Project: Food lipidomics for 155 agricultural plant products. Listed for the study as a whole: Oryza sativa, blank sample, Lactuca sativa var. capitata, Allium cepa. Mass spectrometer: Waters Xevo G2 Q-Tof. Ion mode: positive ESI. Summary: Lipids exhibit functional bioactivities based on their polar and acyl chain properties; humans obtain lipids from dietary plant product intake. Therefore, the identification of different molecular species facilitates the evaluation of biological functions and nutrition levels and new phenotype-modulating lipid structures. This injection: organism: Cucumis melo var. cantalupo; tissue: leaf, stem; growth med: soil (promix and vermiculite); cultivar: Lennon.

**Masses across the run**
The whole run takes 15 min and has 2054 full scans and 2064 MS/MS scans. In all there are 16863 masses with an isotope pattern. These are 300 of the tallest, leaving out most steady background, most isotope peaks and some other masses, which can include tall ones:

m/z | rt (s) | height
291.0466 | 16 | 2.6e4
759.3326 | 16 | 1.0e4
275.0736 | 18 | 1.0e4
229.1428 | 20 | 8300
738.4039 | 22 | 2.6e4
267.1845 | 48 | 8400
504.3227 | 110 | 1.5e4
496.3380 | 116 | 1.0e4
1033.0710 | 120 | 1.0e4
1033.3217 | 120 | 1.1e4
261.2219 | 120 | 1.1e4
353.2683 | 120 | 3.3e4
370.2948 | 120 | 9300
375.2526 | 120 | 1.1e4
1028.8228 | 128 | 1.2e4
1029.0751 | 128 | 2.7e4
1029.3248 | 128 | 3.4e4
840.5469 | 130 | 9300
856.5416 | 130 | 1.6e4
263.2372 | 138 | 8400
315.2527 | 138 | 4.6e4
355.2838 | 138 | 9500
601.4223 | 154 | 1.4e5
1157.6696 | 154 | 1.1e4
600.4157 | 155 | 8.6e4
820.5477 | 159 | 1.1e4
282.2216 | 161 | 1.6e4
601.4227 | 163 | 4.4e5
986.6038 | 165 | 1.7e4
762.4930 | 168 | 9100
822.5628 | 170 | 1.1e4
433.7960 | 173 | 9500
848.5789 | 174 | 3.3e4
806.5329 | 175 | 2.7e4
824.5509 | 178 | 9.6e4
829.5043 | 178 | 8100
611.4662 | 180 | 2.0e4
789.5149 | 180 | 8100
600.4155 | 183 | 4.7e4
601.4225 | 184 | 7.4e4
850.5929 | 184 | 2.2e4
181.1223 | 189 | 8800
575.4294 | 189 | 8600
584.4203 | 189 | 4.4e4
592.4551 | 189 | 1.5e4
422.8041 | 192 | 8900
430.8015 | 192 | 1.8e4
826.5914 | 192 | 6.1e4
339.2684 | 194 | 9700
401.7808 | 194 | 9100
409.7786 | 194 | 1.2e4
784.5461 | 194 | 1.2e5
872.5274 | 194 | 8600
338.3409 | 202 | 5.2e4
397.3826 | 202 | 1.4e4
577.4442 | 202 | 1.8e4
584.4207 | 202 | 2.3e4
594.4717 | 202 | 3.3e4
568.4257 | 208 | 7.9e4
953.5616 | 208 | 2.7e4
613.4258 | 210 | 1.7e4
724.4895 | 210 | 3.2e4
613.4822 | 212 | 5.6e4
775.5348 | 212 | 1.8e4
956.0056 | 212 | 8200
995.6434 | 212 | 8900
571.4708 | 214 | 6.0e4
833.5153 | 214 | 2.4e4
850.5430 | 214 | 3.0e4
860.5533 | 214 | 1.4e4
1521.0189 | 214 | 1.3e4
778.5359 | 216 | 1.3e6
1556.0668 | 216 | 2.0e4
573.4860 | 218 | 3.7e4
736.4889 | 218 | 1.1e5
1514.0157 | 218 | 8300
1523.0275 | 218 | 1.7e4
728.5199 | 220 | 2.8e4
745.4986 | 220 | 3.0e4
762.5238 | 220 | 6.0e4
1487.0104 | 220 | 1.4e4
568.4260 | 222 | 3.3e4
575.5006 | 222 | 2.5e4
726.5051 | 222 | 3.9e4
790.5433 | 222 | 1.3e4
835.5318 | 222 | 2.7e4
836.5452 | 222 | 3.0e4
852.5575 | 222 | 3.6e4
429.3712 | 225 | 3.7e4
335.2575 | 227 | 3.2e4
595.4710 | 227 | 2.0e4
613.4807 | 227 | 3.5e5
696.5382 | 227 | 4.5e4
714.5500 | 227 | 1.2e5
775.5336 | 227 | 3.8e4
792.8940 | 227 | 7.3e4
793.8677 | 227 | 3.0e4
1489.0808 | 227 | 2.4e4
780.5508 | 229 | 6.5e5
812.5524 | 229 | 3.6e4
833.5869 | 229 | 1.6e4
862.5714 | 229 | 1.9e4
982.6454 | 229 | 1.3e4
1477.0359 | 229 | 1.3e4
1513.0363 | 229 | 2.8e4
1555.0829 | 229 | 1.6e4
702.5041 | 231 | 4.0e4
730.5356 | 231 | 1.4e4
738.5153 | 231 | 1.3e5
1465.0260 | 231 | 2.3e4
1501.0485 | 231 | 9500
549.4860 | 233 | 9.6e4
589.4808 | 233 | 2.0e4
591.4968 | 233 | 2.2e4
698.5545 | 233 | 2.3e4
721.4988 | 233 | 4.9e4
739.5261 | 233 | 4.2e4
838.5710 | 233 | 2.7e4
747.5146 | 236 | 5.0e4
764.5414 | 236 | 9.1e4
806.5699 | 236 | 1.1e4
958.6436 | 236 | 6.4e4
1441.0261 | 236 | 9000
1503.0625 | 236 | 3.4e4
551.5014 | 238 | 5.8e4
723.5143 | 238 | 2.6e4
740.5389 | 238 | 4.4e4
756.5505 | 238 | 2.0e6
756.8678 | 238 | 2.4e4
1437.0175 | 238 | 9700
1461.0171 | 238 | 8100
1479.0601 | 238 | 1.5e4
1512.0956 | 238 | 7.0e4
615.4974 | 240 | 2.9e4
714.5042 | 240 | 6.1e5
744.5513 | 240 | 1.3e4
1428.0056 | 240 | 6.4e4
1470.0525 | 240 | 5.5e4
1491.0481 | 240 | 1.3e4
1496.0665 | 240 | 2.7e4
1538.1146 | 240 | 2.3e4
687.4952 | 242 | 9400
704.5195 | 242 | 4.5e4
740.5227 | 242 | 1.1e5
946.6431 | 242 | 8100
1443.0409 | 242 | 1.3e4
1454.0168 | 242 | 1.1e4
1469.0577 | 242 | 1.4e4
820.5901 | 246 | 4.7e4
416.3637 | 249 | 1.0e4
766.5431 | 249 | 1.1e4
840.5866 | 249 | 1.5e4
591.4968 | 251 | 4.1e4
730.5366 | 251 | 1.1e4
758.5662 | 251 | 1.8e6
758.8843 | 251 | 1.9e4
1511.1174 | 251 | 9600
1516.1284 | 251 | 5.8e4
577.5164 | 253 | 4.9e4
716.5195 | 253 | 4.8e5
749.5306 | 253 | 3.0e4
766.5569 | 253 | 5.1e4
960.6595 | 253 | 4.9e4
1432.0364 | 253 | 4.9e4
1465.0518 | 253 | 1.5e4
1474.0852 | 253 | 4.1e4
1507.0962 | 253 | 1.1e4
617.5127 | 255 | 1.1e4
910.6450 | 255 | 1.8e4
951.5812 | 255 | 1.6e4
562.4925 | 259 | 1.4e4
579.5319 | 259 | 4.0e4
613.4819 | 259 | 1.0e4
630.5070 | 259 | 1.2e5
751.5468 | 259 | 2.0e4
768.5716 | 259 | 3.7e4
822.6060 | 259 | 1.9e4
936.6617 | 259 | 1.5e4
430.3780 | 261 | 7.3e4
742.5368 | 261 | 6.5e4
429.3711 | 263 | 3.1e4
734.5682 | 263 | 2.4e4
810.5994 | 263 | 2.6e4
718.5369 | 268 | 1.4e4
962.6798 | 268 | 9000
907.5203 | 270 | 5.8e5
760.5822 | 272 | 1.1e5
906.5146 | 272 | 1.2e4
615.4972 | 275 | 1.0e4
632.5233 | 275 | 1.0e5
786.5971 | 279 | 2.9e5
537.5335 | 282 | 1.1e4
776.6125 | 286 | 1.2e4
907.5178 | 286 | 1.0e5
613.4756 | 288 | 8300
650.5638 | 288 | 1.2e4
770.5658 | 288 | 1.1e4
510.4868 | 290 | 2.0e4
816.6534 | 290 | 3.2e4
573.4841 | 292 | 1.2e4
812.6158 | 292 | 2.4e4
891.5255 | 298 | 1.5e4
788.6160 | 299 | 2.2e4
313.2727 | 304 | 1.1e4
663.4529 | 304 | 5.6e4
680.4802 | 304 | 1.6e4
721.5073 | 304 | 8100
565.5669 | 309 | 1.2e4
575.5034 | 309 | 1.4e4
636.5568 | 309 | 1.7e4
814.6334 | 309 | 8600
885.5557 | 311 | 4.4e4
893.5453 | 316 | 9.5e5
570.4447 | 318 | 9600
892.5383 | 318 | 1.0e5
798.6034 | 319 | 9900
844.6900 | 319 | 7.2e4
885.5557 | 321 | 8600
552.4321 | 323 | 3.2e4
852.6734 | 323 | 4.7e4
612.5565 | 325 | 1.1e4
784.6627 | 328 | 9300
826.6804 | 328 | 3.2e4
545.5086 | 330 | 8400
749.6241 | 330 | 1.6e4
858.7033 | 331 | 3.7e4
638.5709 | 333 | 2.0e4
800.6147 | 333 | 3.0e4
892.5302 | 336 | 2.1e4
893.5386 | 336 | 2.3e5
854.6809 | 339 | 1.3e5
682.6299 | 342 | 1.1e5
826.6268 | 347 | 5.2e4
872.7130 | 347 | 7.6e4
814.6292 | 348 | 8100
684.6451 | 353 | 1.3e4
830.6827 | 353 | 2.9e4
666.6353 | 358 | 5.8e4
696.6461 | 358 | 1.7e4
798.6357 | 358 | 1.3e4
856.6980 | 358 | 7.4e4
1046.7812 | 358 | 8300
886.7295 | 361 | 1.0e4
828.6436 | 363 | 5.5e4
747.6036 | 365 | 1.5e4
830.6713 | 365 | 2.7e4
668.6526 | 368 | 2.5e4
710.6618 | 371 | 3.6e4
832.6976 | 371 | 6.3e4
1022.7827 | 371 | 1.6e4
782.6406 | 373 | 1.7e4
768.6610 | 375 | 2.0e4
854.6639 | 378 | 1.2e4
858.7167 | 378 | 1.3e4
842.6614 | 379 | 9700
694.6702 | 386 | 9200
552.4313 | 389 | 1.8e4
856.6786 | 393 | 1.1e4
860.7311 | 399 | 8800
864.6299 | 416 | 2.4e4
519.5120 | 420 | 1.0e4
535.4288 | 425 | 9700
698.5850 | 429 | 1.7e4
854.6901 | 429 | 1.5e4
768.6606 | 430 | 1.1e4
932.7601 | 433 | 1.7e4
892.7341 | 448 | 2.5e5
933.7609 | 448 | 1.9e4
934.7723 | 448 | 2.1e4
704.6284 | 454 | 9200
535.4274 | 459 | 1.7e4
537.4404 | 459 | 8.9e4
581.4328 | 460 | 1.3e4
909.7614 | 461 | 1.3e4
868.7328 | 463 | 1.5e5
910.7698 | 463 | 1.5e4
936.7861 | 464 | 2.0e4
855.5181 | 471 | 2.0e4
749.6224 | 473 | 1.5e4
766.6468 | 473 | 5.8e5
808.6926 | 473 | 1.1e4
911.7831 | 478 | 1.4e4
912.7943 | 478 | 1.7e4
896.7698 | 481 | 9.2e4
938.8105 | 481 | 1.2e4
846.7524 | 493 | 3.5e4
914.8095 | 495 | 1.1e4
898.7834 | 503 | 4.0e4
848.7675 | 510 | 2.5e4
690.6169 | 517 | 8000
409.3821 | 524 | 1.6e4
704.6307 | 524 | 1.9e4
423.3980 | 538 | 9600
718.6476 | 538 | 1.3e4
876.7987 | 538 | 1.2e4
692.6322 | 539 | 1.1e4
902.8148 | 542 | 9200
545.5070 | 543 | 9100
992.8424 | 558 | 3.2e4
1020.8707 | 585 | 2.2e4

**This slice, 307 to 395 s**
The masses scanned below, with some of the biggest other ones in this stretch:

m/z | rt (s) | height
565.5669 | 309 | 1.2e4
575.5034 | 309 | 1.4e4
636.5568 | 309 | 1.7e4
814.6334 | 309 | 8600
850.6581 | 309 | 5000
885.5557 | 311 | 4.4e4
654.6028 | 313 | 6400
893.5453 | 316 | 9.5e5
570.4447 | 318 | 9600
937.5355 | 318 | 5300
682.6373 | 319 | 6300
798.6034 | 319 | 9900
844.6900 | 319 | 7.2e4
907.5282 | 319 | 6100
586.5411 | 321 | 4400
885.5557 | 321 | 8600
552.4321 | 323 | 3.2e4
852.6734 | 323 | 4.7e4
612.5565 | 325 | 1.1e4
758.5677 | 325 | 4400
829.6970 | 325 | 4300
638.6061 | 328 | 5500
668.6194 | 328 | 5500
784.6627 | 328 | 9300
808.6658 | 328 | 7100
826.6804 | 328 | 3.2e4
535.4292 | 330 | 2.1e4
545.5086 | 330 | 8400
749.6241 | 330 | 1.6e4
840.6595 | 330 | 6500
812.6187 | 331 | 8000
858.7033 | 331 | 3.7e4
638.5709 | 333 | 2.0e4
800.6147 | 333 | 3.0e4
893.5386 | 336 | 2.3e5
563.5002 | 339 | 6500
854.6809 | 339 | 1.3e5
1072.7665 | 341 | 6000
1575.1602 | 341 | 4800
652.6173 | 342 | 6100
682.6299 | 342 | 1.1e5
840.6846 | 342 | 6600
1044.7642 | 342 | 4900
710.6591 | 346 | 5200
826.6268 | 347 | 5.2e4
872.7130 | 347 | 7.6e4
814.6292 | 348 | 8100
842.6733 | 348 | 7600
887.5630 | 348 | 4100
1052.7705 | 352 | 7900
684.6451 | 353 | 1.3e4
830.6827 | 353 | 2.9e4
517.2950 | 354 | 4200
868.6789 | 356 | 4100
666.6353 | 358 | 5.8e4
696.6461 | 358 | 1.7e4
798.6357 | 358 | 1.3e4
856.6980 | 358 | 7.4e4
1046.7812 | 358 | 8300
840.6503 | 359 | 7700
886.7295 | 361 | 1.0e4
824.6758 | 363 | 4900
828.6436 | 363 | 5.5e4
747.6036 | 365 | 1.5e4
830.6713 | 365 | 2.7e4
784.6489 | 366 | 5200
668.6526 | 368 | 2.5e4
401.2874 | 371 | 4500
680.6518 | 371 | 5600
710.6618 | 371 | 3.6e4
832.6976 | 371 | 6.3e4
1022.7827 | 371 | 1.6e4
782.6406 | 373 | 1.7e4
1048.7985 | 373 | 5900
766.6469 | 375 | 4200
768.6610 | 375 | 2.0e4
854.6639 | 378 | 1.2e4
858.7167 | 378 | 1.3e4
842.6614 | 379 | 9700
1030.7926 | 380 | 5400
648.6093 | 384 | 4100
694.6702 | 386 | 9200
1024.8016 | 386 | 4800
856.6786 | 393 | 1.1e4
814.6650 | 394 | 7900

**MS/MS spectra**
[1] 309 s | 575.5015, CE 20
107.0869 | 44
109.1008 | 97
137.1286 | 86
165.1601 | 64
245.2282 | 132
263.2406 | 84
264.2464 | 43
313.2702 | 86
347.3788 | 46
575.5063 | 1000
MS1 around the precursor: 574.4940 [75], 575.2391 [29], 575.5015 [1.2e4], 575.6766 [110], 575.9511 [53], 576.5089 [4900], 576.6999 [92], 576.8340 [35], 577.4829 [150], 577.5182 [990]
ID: Best ion formula, uncertain: C37H67O4+.

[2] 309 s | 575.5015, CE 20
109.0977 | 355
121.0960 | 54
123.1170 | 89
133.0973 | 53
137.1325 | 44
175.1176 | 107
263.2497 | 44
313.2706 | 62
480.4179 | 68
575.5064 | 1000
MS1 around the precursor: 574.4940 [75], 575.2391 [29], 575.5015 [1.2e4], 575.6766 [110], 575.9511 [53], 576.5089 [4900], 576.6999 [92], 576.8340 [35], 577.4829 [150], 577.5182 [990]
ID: Best ion formula, uncertain: C37H67O4+. Another ion of the same compound would help confirm this.

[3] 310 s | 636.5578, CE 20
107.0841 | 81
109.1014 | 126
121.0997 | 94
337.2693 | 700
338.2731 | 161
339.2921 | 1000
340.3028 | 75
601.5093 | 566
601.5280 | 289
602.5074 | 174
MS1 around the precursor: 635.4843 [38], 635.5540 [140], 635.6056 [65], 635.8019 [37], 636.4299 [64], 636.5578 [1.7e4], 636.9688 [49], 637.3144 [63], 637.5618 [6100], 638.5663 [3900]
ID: Composition C39H74NO5+; not identified further. This scan alone may not settle the call.

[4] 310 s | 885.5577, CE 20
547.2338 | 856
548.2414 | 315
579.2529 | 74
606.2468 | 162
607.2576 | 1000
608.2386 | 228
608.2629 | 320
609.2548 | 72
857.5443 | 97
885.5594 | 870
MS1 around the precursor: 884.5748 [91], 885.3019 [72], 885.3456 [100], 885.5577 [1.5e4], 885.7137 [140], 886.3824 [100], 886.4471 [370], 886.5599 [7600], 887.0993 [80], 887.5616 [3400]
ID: Likely formula C55H72N4O6 ([M+H]+, ion C55H73N4O6+). Confidence 0.83. Likely class: Tetrapyrroles and derivatives. This scan alone may not settle the call.
Peaks:
- m/z 547.2338 C33H31N4O4+
- m/z 548.2414 C35H34NO5+
- m/z 579.2529 C35H35N2O6+
- m/z 607.2576 C35H35N4O6+
- m/z 885.5594 C55H73N4O6+ precursor

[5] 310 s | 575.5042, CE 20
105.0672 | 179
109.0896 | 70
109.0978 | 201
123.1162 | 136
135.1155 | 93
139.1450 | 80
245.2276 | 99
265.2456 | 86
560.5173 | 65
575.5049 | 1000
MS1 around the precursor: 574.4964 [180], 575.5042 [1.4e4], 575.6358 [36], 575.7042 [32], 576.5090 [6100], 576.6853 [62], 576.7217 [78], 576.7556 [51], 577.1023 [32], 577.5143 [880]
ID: No confident formula. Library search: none.

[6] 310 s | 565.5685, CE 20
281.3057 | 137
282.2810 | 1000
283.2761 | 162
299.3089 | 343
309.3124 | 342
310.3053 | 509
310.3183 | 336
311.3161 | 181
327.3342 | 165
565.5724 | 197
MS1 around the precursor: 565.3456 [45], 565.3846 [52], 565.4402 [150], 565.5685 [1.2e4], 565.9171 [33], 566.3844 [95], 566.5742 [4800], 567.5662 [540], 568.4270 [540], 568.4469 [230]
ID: Composition C36H73N2O2+; not identified further. This scan alone may not settle the call.

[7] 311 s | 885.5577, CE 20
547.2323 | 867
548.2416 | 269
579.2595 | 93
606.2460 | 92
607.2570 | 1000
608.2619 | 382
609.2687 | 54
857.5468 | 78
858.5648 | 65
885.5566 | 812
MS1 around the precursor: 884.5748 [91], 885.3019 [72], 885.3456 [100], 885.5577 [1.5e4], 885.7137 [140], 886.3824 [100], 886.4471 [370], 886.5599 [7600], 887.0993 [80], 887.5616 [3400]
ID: Likely formula C55H72N4O6 ([M+H]+, ion C55H73N4O6+). Confidence 0.89. Likely class: Tetrapyrroles and derivatives.
Peaks:
- m/z 547.2323 C33H31N4O4+
- m/z 548.2416 C35H34NO5+
- m/z 579.2595 C34H35N4O5+
- m/z 607.2570 C35H35N4O6+
- m/z 609.2687 C35H37N4O6+
- m/z 885.5566 C55H73N4O6+ precursor

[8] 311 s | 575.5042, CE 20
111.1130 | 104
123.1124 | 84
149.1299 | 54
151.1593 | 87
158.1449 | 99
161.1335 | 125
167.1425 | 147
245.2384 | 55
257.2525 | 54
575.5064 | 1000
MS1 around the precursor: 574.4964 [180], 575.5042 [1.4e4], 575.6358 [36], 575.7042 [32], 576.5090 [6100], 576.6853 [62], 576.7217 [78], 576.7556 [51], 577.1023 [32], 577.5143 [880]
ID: Best ion formula, uncertain: C37H67O4+. This scan alone may not settle the call.

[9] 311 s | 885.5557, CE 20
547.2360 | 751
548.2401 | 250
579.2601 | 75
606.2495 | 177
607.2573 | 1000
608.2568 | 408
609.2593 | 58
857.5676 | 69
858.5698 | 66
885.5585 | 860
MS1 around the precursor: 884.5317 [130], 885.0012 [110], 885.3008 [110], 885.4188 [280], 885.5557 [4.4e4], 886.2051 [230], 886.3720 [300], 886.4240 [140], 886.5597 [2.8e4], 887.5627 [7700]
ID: Likely formula C55H72N4O6 ([M+H]+, ion C55H73N4O6+). Confidence 0.90. Likely class: Tetrapyrroles and derivatives.
Peaks:
- m/z 547.2360 C33H31N4O4+
- m/z 579.2601 C34H35N4O5+
- m/z 607.2573 C35H35N4O6+
- m/z 885.5585 C55H73N4O6+ precursor

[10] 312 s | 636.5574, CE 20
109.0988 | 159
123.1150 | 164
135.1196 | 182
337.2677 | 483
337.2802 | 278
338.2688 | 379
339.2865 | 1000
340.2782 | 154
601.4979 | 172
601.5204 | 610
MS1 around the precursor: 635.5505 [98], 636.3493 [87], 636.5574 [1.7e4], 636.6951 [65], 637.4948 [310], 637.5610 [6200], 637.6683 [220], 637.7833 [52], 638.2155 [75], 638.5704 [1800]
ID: Best ion formula, uncertain: C39H74NO5+. Confidence 0.87. Likely class: Glycerolipids.
Peaks:
- m/z 338.2688 C20H36NO3+
- m/z 339.2865 C21H39O3+
- m/z 601.5204 C39H69O4+ (loss of H2O + NH3)

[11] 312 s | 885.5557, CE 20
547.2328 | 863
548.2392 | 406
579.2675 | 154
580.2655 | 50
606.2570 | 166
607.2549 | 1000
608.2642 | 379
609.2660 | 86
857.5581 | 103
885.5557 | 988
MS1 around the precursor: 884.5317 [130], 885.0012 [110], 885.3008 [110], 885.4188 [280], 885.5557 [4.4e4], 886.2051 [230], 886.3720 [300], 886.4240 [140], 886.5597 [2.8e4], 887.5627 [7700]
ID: Likely formula C55H72N4O6 ([M+H]+, ion C55H73N4O6+). Confidence 0.89. Likely class: Tetrapyrroles and derivatives.
Peaks:
- m/z 547.2328 C33H31N4O4+
- m/z 548.2392 C35H34NO5+
- m/z 580.2655 C36H38NO6+
- m/z 606.2570 C36H36N3O6+
- m/z 607.2549 C35H35N4O6+
- m/z 857.5581 C54H73N4O5+ (loss of CO)
- m/z 885.5557 C55H73N4O6+ precursor

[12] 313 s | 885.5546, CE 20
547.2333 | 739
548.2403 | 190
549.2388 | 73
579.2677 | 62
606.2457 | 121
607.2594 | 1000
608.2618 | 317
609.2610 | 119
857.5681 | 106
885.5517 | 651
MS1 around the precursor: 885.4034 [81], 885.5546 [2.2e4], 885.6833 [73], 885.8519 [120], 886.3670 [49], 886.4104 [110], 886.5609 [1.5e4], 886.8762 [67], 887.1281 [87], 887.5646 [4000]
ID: Likely formula C55H72N4O6 ([M+H]+, ion C55H73N4O6+). Confidence 0.90. Likely class: Tetrapyrroles and derivatives.
Peaks:
- m/z 547.2333 C33H31N4O4+
- m/z 548.2403 C35H34NO5+
- m/z 549.2388 C34H33N2O5+
- m/z 607.2594 C35H35N4O6+
- m/z 885.5517 C55H73N4O6+ precursor

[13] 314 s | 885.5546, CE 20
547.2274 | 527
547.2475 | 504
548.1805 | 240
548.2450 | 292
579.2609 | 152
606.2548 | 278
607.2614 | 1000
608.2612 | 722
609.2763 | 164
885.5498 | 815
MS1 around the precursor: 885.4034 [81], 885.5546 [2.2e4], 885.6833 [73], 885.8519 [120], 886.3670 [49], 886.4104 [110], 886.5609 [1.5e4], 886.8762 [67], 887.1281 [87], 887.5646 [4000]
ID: Likely formula C55H72N4O6 ([M+H]+, ion C55H73N4O6+). Confidence 0.83. Likely class: Tetrapyrroles and derivatives.
Peaks:
- m/z 547.2274 C34H31N2O5+
- m/z 547.2475 C36H35O5+
- m/z 548.1805 C32H26N3O6+
- m/z 548.2450 C35H34NO5+
- m/z 579.2609 C34H35N4O5+
- m/z 606.2548 C36H36N3O6+
- m/z 885.5498 C55H73N4O6+ precursor

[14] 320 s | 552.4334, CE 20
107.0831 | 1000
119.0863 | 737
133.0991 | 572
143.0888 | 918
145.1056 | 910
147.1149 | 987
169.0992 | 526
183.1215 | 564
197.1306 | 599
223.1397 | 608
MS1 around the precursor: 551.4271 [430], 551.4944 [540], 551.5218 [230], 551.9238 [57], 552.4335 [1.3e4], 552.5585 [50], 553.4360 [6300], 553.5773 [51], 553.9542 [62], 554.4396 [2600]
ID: Small ions: 119.0863 C9H11+. No confident formula. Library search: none.

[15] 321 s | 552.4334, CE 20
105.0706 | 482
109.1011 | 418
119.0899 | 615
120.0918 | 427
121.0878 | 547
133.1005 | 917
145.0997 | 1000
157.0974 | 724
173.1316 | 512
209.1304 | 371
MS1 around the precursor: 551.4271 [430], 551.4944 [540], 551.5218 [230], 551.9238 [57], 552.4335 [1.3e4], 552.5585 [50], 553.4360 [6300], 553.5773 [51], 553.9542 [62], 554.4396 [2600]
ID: Small ions: 109.1011 C8H13+, 105.0706 C8H9+. No confident formula. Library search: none.

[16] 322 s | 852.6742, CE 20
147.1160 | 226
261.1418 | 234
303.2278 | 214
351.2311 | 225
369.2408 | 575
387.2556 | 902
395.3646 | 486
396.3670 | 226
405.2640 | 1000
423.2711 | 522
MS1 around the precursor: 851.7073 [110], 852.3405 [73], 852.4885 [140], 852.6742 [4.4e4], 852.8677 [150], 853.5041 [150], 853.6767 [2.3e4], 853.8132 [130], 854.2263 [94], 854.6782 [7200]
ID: Best ion formula, uncertain: C53H90NO7+. This scan alone may not settle the call. Confidence 0.81.
Peaks:
- m/z 147.1160 C11H15+
- m/z 351.2311 C24H31O2+
- m/z 369.2408 C24H33O3+
- m/z 395.3646 C29H47+
- m/z 405.2640 C24H37O5+

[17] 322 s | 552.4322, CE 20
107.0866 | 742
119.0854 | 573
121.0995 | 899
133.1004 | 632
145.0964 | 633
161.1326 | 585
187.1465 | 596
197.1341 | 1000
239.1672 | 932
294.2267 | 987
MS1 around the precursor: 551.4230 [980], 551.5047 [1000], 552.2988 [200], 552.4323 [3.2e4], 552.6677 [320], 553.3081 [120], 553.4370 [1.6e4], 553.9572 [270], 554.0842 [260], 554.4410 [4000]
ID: Small ions: 161.1326 C12H17+, 145.0964 C6H13N2O2+, 119.0854 C9H11+, 107.0866 C8H11+. No confident formula. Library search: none.

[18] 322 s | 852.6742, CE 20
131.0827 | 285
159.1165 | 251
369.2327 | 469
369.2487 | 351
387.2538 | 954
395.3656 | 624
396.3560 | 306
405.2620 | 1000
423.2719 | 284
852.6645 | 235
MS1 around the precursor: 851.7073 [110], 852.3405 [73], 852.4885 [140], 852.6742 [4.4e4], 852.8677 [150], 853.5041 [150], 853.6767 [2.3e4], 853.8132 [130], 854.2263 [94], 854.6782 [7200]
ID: Composition C53H90NO7+; not identified further. Confidence 0.92. Likely class: Steroids and steroid derivatives. This scan alone may not settle the call.
Peaks:
- m/z 159.1165 C12H15+
- m/z 387.2538 C24H35O4+
- m/z 395.3656 C29H47+
- m/z 405.2620 C24H37O5+
- m/z 852.6645 C53H90NO7+ precursor

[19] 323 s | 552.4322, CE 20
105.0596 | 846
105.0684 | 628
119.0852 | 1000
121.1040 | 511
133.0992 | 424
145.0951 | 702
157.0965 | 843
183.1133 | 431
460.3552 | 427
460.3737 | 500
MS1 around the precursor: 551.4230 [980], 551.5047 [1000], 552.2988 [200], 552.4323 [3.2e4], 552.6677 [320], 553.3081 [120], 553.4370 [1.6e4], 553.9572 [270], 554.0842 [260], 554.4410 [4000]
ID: No confident formula. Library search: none.

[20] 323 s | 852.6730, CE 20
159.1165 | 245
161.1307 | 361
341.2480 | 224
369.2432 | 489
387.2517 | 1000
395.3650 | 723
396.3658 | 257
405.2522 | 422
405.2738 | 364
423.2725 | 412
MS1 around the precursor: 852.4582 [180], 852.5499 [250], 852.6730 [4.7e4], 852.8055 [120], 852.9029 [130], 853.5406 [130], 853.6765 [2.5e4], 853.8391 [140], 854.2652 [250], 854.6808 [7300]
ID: Best ion formula, uncertain: C53H90NO7+. This scan alone may not settle the call. Confidence 0.81.
Peaks:
- m/z 159.1165 C12H15+
- m/z 341.2480 C23H33O2+
- m/z 369.2432 C24H33O3+
- m/z 387.2517 C24H35O4+
- m/z 395.3650 C29H47+
- m/z 423.2725 C24H39O6+

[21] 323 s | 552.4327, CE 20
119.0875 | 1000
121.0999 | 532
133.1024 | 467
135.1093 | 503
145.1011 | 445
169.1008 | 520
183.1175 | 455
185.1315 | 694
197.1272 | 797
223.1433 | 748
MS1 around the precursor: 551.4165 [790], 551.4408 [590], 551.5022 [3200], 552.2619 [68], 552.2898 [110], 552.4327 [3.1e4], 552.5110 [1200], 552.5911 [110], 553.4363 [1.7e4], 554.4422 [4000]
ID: Small ions: 145.1011 C11H13+, 133.1024 C10H13+. No confident formula. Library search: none.

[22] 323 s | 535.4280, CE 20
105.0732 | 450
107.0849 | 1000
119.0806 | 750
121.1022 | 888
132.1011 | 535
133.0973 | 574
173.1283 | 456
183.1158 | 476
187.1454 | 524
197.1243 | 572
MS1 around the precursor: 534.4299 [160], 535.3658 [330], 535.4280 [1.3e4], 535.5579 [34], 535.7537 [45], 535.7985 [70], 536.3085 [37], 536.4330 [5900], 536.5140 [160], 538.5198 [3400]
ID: Best ion formula, uncertain: C40H55+. This scan alone may not settle the call. Some main peaks are unassigned, so the spectrum may be mixed.

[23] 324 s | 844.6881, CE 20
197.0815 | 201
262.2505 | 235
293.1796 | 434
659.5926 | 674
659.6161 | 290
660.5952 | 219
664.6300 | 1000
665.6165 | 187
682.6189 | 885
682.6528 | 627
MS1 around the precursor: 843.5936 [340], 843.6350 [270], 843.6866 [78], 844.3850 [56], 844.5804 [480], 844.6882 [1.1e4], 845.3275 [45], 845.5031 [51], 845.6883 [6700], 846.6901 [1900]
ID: Composition C48H94NO10+; not identified further. Confidence 0.95. Likely class: Sphingolipids. This scan alone may not settle the call.
Peaks:
- m/z 197.0815 C10H13O4+
- m/z 659.6161 C40H83O6+
- m/z 682.6189 C45H80NO3+
- m/z 682.6528 C46H84NO2+

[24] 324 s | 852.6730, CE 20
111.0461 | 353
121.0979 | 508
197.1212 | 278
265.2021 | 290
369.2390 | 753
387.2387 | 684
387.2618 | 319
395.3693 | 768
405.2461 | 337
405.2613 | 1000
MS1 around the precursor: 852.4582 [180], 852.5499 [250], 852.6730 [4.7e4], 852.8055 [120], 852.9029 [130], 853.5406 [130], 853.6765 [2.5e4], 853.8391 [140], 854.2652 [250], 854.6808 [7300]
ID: Composition C53H90NO7+; not identified further. Confidence 0.92. Likely class: Steroids and steroid derivatives. This scan alone may not settle the call.
Peaks:
- m/z 265.2021 C13H29O5+
- m/z 387.2387 C20H35O7+
- m/z 395.3693 C29H47+

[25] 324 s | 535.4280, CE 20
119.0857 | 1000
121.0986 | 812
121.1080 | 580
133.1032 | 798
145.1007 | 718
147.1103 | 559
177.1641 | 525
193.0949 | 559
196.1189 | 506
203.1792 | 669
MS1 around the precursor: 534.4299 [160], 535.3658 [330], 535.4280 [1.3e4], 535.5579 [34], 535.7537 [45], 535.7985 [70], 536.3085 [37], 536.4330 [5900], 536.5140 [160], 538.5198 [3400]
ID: Best ion formula, uncertain: C40H55+. This scan alone may not settle the call. Some main peaks are unassigned, so the spectrum may be mixed.

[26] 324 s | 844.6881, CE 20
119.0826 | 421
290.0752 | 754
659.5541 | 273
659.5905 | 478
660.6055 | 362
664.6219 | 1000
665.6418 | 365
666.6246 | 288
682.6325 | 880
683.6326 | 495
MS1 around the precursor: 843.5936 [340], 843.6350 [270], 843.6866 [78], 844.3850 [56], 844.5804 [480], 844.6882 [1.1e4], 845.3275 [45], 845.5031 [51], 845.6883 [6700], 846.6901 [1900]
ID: A weak lead: HexCer 42:1;O4, C48H93NO10, [M+H]+. This scan alone may not settle the call. Confidence 0.69.
Peaks:
- m/z 664.6219 C42H82NO4+
- m/z 665.6418 C43H85O4+
- m/z 682.6325 C42H84NO5+
- m/z 683.6326 C46H83O3+

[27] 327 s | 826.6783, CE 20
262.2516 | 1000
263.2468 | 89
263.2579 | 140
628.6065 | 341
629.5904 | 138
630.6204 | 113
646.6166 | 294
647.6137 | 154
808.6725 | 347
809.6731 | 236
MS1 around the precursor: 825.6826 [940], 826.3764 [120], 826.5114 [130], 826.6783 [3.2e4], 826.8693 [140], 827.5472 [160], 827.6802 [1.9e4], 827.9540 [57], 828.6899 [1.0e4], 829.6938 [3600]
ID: A weak lead: HexCer 42:2;O3, C48H91NO9, [M+H]+. Confidence 0.65.
Peaks:
- m/z 262.2516 C18H32N+
- m/z 628.6065 C42H78NO2+
- m/z 629.5904 C42H77O3+
- m/z 630.6204 C42H80NO2+
- m/z 646.6166 C42H80NO3+
- m/z 647.6137 C46H79O+
- m/z 808.6725 C48H90NO8+ (loss of H2O)

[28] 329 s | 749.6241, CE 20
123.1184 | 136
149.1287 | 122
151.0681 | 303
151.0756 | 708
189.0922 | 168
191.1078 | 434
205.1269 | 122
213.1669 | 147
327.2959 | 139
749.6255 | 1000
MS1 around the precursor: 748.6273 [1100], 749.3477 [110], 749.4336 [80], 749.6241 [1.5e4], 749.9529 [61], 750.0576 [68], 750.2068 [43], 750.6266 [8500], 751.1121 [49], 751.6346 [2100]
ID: Best ion formula, uncertain: C53H81O2+. This scan alone may not settle the call.

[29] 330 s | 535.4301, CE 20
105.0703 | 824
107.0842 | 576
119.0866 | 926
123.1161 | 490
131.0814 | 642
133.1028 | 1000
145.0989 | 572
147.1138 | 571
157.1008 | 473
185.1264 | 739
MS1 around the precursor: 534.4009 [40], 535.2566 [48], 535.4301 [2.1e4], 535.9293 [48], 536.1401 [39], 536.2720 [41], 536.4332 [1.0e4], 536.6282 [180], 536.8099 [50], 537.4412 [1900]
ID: Best ion formula, uncertain: C40H55+. This scan alone may not settle the call. Some main peaks are unassigned, so the spectrum may be mixed.

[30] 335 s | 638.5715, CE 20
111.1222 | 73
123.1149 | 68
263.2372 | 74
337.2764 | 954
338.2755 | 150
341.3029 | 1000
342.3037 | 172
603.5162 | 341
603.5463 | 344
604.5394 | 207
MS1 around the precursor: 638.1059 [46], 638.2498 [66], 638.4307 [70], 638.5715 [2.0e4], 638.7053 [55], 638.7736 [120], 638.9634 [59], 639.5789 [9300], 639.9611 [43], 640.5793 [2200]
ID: Composition C39H76NO5+; not identified further. Confidence 0.93. Likely class: Glycerolipids. This scan alone may not settle the call.
Peaks:
- m/z 263.2372 C18H31O+
- m/z 341.3029 C21H41O3+

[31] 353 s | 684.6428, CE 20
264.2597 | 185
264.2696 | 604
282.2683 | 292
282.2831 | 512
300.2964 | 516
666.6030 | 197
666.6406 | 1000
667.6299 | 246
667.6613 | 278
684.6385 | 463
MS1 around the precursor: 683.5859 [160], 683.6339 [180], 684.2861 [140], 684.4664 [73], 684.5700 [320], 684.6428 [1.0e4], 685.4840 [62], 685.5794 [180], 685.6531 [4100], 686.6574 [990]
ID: Composition C42H86NO5+; not identified further. This scan alone may not settle the call. Some main peaks are unassigned, so the spectrum may be mixed.

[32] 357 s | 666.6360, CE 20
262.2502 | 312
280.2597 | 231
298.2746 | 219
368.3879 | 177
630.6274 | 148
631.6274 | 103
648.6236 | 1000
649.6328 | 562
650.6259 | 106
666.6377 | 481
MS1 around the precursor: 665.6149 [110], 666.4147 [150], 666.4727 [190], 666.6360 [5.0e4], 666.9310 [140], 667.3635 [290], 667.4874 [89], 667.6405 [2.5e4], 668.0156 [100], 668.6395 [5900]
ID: A weak lead: Cer 42:1;O3, C42H83NO4, [M+H]+. Confidence 0.53.
Peaks:
- m/z 298.2746 C18H36NO2+
- m/z 368.3879 C24H50NO+
- m/z 648.6236 C42H82NO3+ (loss of H2O)
- m/z 666.6377 C42H84NO4+ precursor

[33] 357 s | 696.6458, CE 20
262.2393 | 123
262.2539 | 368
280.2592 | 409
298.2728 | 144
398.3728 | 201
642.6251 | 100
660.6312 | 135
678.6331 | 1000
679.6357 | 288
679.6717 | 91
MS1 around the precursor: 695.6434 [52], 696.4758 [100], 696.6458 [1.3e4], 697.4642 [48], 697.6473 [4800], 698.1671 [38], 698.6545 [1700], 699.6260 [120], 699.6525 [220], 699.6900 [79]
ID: Composition C43H86NO5+; not identified further. This scan alone may not settle the call.

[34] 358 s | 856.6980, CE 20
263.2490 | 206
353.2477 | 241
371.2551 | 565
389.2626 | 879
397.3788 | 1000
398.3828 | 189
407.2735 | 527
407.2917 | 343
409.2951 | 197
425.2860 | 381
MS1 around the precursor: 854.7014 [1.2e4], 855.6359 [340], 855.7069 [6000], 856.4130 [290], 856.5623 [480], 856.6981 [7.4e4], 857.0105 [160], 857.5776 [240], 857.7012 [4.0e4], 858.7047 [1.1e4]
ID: Composition C53H94NO7+; not identified further.

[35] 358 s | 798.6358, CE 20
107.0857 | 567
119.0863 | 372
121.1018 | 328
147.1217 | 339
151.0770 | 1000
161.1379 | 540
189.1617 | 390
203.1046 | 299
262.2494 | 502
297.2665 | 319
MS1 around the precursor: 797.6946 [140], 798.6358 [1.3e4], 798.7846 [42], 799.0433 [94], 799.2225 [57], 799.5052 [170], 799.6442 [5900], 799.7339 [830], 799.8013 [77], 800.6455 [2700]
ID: Composition C46H88NO9+; not identified further. This scan alone may not settle the call. Some main peaks are unassigned, so the spectrum may be mixed.

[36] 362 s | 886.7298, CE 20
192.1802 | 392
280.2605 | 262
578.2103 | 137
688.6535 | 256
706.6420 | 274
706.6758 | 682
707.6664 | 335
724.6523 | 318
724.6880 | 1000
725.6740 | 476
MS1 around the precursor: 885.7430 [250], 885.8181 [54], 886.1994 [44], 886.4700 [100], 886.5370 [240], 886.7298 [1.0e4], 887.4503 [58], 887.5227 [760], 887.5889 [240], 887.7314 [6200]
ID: A weak lead: HexCer 45:1;O4, C51H99NO10, [M+H]+. Confidence 0.61.
Peaks:
- m/z 706.6758 C45H88NO4+
- m/z 707.6664 C49H87O2+

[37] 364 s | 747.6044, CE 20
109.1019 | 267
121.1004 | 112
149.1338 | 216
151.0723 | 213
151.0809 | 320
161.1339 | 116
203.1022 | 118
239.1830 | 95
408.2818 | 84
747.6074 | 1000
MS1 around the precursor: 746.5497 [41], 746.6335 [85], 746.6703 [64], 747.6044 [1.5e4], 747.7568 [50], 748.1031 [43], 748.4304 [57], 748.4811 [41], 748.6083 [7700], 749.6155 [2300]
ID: Small ions: 149.1338 C11H17+, 109.1019 C8H13+. No confident formula. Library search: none.

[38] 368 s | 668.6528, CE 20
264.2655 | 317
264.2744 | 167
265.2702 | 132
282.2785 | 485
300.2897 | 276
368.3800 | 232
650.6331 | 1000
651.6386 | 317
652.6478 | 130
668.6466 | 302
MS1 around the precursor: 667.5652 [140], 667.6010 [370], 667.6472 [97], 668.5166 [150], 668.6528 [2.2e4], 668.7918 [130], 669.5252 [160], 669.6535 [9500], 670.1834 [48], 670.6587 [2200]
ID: Composition C42H86NO4+; not identified further. This scan alone may not settle the call.

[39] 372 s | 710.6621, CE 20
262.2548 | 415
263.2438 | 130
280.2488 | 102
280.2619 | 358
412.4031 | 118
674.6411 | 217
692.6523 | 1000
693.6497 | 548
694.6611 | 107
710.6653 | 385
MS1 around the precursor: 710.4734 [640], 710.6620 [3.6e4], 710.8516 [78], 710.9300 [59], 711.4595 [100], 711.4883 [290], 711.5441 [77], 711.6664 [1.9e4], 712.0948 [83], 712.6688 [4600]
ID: Likely formula C44H87NO5 ([M+H]+, ion C44H88NO5+). Confidence 0.92. Likely class: Sphingolipids.
Peaks:
- m/z 262.2548 C18H32N+
- m/z 280.2619 C18H34NO+
- m/z 674.6411 C44H84NO3+ (loss of 2 H2O)
- m/z 692.6523 C44H86NO4+ (loss of H2O)
- m/z 710.6653 C44H88NO5+ precursor

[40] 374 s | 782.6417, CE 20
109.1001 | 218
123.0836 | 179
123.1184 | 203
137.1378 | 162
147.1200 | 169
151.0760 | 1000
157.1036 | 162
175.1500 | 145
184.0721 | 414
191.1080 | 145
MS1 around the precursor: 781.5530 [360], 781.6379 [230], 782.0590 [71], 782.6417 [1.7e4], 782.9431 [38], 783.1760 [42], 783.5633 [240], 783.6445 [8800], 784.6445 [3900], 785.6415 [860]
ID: No confident formula. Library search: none.

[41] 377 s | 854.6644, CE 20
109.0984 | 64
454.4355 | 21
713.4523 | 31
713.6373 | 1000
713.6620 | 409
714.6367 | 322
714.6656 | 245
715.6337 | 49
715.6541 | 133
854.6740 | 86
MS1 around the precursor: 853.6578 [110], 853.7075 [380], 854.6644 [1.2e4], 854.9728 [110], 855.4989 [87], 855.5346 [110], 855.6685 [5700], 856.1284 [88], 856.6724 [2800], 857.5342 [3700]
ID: Fragments are those of a phosphatidylethanolamine. Mass fits PE 44:3, C49H92NO8P, as [M+H]+. Only the total of carbons and double bonds is known.
Peaks:
- m/z 715.6337 C43H88O5P+

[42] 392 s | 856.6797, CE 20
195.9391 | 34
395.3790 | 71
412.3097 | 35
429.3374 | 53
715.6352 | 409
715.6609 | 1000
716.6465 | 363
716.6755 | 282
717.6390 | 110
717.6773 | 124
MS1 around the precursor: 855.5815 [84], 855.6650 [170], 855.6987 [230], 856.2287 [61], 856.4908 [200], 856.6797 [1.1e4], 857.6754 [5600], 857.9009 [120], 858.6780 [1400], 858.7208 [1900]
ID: Level 3: PE 44:2 | C49H94NO8P | [M+H]+. Sum composition; the individual chains are not resolved.
Peaks:
- m/z 429.3374 C28H45O3+
- m/z 715.6352 C43H88O5P+
- m/z 715.6609 C47H87O4+
- m/z 717.6390 C46H85O5+

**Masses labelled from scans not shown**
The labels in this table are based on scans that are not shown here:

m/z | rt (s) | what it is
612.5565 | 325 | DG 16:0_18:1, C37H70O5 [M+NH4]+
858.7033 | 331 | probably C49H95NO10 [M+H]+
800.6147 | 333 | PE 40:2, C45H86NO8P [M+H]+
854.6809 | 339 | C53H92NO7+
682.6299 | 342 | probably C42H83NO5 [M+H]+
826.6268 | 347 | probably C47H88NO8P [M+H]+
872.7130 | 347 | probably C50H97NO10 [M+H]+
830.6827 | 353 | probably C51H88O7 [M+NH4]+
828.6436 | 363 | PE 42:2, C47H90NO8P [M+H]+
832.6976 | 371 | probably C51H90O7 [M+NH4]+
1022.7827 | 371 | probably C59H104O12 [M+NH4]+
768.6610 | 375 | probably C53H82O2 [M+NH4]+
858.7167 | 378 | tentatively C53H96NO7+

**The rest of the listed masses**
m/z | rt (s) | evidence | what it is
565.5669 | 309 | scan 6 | probably C36H73N2O2+
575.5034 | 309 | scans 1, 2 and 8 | tentatively C37H67O4+
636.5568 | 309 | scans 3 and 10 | probably C39H74NO5+
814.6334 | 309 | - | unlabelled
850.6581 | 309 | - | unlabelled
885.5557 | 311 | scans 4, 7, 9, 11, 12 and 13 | probably C55H72N4O6 [M+H]+
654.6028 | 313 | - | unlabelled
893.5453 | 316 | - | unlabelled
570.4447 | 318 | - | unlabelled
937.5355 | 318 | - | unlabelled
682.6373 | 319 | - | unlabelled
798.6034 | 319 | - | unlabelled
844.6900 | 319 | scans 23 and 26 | tentatively HexCer 42:1;O4, C48H93NO10 [M+H]+
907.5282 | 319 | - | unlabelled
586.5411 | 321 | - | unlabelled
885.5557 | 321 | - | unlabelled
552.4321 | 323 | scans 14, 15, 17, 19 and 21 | unlabelled
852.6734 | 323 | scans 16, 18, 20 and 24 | tentatively C53H90NO7+
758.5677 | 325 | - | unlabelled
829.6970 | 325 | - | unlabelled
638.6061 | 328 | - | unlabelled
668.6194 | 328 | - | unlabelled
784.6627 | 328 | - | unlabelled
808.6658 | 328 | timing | probably [M+H-H2O]+ of the molecule that gives 826.6804 (tentatively HexCer 42:2;O3)
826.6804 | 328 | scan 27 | tentatively HexCer 42:2;O3, C48H91NO9 [M+H]+
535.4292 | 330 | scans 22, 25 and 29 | tentatively C40H55+ (the spectrum may be mixed)
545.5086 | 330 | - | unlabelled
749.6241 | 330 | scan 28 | tentatively C53H81O2+
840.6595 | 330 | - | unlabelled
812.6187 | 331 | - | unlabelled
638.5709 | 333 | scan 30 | probably C39H76NO5+
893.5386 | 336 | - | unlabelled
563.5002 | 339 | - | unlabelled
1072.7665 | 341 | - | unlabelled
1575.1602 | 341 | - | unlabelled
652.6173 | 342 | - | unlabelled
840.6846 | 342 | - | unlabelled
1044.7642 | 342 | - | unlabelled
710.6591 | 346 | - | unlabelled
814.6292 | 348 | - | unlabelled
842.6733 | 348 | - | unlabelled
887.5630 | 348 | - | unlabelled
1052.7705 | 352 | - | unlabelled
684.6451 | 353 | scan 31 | probably C42H86NO5+ (the spectrum may be mixed)
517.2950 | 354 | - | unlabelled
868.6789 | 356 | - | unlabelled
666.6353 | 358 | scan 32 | tentatively Cer 42:1;O3, C42H83NO4 [M+H]+
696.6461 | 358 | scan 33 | probably C43H86NO5+
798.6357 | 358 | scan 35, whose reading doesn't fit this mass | unlabelled
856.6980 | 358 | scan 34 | probably C53H94NO7+
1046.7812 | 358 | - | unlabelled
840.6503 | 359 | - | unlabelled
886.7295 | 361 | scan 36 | tentatively HexCer 45:1;O4, C51H99NO10 [M+H]+
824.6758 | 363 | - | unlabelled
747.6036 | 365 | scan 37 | unlabelled
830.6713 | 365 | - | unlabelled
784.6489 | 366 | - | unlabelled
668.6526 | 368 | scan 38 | probably C42H86NO4+
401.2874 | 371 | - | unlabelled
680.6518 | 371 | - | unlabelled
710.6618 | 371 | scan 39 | probably C44H87NO5 [M+H]+
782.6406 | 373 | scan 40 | unlabelled
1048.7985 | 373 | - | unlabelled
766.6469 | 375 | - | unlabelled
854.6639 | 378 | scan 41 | PE 44:3, C49H92NO8P [M+H]+
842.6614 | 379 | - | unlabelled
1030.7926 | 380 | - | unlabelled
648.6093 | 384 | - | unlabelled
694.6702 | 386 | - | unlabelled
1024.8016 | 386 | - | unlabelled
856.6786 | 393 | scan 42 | PE 44:2, C49H94NO8P [M+H]+
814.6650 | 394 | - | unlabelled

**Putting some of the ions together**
- At 328 s, 2 masses probably come from one molecule, tentatively HexCer 42:2;O3 (C48H91NO9): 826.6804 [M+H]+ and 808.6658 [M+H-H2O]+.